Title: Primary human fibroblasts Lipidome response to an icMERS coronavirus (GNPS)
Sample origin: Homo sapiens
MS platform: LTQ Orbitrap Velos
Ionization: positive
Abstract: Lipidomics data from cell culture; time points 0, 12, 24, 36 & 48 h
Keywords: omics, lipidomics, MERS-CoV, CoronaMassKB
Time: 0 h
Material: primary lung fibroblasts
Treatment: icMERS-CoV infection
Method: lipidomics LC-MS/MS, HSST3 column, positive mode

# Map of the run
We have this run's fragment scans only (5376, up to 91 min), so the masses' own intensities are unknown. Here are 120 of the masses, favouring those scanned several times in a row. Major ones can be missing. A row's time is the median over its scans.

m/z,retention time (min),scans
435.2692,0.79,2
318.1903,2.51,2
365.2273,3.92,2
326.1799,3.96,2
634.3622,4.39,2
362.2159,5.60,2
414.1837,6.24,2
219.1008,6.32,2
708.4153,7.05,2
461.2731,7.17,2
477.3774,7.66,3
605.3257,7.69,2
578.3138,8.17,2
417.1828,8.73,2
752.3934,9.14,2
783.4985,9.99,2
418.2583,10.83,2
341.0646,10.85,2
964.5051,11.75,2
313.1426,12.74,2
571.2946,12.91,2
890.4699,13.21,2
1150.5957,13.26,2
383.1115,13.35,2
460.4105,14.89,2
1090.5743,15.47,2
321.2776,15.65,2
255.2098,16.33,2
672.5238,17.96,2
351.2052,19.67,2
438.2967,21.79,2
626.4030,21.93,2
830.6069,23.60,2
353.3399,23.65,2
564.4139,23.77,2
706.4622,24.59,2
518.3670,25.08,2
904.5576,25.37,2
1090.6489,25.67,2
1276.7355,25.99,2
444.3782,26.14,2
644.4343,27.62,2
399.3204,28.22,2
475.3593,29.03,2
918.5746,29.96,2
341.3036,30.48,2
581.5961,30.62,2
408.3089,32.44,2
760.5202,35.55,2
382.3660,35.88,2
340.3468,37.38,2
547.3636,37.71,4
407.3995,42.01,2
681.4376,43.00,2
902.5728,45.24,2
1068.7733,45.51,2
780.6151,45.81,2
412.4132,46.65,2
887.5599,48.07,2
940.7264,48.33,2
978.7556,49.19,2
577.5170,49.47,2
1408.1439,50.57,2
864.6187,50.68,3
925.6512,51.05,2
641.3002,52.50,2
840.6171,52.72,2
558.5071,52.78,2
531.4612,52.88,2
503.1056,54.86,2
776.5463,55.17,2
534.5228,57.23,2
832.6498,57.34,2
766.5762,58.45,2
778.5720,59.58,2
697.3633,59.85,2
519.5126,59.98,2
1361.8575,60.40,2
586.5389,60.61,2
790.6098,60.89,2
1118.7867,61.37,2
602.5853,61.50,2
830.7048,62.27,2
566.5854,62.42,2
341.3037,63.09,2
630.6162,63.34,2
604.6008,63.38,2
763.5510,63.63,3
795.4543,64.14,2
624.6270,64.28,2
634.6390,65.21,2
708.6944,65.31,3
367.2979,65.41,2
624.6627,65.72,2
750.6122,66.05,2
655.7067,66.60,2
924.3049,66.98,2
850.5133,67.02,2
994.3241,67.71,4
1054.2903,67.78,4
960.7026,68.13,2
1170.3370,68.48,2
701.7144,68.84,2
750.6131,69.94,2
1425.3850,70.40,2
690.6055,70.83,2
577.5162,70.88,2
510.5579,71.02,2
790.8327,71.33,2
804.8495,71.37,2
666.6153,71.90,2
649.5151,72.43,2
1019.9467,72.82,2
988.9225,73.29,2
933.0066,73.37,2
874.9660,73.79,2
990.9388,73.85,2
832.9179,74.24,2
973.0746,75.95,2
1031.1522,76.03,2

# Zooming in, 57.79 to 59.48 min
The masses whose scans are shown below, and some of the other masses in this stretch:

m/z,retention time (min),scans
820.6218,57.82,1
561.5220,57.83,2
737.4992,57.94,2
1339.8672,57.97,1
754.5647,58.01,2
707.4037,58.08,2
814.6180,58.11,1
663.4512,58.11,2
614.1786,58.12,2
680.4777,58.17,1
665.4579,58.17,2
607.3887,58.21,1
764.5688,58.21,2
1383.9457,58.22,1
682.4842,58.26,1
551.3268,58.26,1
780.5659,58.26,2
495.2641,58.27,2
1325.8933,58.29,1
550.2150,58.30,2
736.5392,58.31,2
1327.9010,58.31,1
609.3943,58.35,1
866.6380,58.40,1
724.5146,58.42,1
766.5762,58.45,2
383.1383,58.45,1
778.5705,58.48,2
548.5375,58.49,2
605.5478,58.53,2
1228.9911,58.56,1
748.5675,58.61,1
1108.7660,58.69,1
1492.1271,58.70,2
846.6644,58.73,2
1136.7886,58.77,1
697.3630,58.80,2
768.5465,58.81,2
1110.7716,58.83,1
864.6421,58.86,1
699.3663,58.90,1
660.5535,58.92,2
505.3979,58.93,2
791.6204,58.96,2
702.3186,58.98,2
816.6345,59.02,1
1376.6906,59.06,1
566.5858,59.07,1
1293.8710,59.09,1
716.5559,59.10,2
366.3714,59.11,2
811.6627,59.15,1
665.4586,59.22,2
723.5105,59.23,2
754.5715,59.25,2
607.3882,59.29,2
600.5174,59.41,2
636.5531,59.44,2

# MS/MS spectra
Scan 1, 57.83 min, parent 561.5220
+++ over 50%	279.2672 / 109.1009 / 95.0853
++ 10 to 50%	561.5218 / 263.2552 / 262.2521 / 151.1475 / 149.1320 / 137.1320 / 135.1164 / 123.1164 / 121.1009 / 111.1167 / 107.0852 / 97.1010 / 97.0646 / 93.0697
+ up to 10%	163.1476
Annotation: Ion formula probably C37H69O3+. Estimated probability 0.87.

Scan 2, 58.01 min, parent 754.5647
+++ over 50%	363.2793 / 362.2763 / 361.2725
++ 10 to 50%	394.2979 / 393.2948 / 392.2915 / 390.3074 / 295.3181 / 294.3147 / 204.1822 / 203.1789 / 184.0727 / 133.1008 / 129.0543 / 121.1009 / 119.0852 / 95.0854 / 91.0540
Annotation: Small ions: 133.1008 C10H13+, 129.0543 C6H9O3+, 119.0852 C9H11+, 95.0854 C7H11+, 91.0540 C7H7+. Commonly read as 91.0540 (benzyl or tropylium), though other structures fit. No confident formula. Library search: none.

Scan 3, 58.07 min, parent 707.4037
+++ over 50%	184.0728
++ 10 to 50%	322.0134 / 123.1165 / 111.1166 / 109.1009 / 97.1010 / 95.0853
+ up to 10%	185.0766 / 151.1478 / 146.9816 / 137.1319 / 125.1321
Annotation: Small ions: 123.1165 C9H15+, 111.1166 C8H15+, 109.1009 C8H13+, 97.1010 C7H13+, 95.0853 C7H11+. No confident formula. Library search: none.

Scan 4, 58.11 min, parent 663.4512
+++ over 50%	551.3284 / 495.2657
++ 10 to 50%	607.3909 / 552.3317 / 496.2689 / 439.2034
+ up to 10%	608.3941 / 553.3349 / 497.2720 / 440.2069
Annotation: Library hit: Tris(2,4-di-tert-butylphenyl)phosphate; C42H63O4P; [M+H]+; CC(C)(C)c1ccc(OP(=O)(Oc2ccc(C(C)(C)C)cc2C(C)(C)C)Oc2ccc(C(C)(C)C)cc2C(C)(C)C)c(C(C)(C)C)c1. (Organic acids and derivatives > Organic phosphoric acids and derivatives)

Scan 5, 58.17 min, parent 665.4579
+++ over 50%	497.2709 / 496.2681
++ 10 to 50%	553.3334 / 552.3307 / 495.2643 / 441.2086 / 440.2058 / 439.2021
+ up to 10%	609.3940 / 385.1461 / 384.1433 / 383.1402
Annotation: The ion is C42H64O4P+. What was isolated is the M+2 isotope of that ion.

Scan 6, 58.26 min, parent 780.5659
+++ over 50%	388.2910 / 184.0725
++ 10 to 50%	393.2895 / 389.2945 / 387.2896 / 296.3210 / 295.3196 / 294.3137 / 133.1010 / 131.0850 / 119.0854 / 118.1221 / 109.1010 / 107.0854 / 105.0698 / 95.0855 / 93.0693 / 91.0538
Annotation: Small ions: 119.0854 C9H11+, 118.1221 C6H16NO+, 95.0855 C7H11+, 93.0693 C7H9+, 91.0538 C7H7+. Commonly read as 91.0538 (benzyl or tropylium), though other structures fit. No confident formula. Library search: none.

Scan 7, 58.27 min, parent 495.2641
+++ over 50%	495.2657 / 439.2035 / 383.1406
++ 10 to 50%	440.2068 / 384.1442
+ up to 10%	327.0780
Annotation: The ion is C30H40O4P+. Estimated probability 1.00. Class: Organic phosphoric acids and derivatives.

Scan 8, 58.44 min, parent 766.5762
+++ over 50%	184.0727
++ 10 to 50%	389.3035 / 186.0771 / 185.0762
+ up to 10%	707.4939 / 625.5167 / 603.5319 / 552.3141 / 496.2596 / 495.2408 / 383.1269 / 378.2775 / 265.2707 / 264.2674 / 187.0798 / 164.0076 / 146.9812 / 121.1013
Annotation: Ion formula probably C44H81NO7P+. Estimated probability 0.51.

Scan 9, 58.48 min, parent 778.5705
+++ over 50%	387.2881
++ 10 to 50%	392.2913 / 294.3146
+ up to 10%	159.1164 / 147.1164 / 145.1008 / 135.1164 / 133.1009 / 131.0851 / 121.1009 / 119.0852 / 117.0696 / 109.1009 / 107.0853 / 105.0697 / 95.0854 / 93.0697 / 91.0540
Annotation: The ion is C45H81NO7P+. Estimated probability 1.00. Class: Glycerophospholipids.

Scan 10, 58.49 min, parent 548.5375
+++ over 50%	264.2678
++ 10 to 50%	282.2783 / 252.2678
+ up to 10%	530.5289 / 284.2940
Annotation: Cer 18:1;O2/18:0, C36H71NO3, [M+H-H2O]+; ceramide by its class-specific fragments.

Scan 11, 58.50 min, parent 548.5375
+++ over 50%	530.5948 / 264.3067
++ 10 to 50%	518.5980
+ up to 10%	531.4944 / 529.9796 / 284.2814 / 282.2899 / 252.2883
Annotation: The ion is C36H70NO2+. A better scan would help confirm this. Some main peaks are unassigned, so the spectrum may be mixed.

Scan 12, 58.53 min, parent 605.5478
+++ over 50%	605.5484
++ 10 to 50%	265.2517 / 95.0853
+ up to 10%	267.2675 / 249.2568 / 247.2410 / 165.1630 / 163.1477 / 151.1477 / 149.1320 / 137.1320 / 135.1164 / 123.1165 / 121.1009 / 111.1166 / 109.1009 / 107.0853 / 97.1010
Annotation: Ion C39H73O4+, likely [M+H-H2O]+ of C39H74O5; structure open. Estimated probability 0.95. Class: Glycerolipids.

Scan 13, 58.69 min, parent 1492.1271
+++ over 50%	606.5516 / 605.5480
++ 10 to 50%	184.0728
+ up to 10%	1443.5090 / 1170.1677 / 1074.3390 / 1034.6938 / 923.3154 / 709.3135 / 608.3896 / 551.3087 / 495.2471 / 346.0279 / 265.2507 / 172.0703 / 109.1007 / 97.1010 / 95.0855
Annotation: Ion formula probably C82H161N2O16P2+. Another ion of the same compound would help confirm this. Some main peaks are unassigned, so the spectrum may be mixed.

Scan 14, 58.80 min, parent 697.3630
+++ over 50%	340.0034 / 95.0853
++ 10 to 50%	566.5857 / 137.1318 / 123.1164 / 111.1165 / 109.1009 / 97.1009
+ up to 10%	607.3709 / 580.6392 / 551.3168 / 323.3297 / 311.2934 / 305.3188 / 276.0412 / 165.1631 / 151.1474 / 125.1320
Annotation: Small ions: 123.1164 C9H15+, 111.1165 C8H15+, 109.1009 C8H13+, 97.1009 C7H13+, 95.0853 C7H11+. No confident formula. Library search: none.

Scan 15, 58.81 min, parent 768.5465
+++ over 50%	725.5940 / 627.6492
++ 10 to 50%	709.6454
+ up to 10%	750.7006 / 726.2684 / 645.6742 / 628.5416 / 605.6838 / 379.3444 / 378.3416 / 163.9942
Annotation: The ion is C41H80NNaO8P+. A better scan would help confirm this. Some main peaks are unassigned, so the spectrum may be mixed.

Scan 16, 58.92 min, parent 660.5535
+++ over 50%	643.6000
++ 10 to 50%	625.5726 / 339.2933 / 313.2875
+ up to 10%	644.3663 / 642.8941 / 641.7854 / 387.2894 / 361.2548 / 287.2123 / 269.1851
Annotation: Ion formula probably C41H74NO5+. Some main peaks are unassigned, so the spectrum may be mixed.

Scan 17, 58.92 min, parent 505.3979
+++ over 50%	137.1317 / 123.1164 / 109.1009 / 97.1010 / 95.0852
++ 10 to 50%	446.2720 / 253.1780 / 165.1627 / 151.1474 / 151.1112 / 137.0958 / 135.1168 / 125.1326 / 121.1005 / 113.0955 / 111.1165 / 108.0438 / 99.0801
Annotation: Small ions: 137.1317 C10H17+, 123.1164 C9H15+, 109.1009 C8H13+, 97.1010 C7H13+, 95.0852 C7H11+. Candidate ion formulas, none certain: C30H53N2O4+ 0.81. If right, neutral C30H52N2O4, [M+H]+. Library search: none.

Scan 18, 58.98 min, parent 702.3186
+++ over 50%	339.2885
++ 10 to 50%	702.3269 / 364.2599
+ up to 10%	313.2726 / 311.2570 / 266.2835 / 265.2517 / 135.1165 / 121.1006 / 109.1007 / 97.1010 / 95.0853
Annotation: Candidate ion formulas, none certain: C47H44NO5+ 0.10. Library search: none.

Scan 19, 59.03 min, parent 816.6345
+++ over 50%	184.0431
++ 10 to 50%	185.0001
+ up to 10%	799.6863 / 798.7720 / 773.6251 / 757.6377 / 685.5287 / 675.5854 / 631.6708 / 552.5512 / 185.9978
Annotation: Ion formula probably C46H89NO8P+. What was isolated is the M+2 isotope of that ion. Estimated probability 0.55.

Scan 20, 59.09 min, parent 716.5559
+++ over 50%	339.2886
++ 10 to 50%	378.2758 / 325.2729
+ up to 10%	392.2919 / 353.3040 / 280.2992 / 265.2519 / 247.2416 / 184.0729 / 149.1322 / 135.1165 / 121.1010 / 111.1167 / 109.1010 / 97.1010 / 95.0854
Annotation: Ion C40H79NO7P+, likely [M+H]+ of C40H78NO7P; structure open. Estimated probability 0.98. Class: Glycerophospholipids.

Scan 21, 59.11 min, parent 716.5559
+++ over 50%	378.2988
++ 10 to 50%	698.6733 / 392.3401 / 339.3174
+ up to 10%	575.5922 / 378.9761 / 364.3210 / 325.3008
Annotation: Ion C40H79NO7P+, likely [M+H]+ of C40H78NO7P; structure open. Estimated probability 0.92. Class: Glycerophospholipids. A better scan would help confirm this.

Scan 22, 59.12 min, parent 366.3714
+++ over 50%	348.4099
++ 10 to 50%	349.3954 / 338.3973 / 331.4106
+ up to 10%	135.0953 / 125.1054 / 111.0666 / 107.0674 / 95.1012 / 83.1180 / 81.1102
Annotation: The ion is C24H48NO+. A better scan would help confirm this. Some main peaks are unassigned, so the spectrum may be mixed.

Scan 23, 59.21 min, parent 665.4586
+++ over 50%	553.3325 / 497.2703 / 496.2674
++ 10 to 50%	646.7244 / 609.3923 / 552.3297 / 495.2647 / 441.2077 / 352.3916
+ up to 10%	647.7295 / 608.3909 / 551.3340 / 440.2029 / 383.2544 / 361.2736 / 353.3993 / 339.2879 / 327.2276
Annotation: Ion formula probably C42H64O4P+. What was isolated is the M+2 isotope of that ion.

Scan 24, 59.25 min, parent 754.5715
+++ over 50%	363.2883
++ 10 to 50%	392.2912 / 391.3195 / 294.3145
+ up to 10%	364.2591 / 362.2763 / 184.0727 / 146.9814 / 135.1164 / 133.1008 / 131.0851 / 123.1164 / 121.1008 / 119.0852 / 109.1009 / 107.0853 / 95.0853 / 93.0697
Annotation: The ion is C43H81NO7P+. Estimated probability 1.00. Class: Glycerophospholipids.

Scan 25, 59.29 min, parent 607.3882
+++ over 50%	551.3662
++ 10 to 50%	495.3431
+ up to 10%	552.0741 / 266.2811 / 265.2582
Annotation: Ion formula probably C38H56O4P+. A better scan would help confirm this.

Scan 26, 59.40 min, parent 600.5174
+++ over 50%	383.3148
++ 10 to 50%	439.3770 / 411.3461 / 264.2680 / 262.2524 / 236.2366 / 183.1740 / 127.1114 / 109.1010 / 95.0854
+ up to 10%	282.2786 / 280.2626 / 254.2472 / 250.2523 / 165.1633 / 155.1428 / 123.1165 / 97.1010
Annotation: The ion is C35H70NO6+. Estimated probability 1.00. Class: Glycerolipids.

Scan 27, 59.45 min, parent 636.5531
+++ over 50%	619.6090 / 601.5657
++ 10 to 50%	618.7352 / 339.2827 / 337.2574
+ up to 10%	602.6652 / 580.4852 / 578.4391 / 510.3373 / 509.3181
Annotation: The ion is C39H74NO5+. A better scan would help confirm this. Some main peaks are unassigned, so the spectrum may be mixed.

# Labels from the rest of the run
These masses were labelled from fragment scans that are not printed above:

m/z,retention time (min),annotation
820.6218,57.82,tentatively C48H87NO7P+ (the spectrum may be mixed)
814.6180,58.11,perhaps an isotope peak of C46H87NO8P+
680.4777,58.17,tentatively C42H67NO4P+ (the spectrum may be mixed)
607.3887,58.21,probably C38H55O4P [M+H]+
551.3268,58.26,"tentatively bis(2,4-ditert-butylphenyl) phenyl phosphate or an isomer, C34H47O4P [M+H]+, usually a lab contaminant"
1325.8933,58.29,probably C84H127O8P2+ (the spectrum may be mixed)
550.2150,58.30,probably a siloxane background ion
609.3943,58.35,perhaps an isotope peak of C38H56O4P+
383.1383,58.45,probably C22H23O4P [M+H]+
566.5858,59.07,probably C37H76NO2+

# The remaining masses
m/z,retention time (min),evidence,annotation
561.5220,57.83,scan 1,tentatively C37H69O3+
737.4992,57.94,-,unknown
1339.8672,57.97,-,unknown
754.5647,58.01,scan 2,unknown
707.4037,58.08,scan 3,unknown
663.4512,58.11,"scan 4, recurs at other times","putatively Tris(2,4-di-tert-butylphenyl)phosphate, C42H63O4P [M+H]+, usually a lab contaminant (perhaps background, or a peak's tail)"
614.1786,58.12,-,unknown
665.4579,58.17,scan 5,perhaps an isotope peak of C42H64O4P+
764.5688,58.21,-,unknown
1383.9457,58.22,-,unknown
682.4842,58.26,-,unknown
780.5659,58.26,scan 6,unknown
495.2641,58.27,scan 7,C30H40O4P+
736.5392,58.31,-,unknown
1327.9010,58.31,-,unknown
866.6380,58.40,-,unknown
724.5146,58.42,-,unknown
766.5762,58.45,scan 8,tentatively C44H81NO7P+
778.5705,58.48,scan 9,C45H81NO7P+
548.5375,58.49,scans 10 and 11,"Cer 18:1;O2/18:0, C36H71NO3 [M+H-H2O]+"
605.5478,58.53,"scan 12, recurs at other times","probably C39H74O5 [M+H-H2O]+ (perhaps background, or a peak's tail)"
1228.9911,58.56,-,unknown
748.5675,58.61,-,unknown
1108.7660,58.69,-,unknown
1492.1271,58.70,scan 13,tentatively C82H161N2O16P2+ (the spectrum may be mixed)
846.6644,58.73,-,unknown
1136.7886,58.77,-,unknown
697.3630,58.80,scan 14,unknown
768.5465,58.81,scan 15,probably C41H80NNaO8P+ (the spectrum may be mixed)
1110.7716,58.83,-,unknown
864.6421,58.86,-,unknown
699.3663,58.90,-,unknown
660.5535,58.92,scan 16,tentatively C41H74NO5+ (the spectrum may be mixed)
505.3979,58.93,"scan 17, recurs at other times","unknown (perhaps background, or a peak's tail)"
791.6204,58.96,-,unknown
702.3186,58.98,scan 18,unknown
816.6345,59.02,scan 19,perhaps an isotope peak of C46H89NO8P+
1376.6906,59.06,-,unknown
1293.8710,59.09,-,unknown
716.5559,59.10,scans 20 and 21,probably C40H78NO7P [M+H]+
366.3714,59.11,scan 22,probably C24H48NO+ (the spectrum may be mixed)
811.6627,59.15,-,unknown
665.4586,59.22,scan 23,perhaps an isotope peak of C42H64O4P+
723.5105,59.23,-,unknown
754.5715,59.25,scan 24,C43H81NO7P+
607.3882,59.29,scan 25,tentatively C38H56O4P+
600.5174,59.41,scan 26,C35H70NO6+
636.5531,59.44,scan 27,probably C39H74NO5+ (the spectrum may be mixed)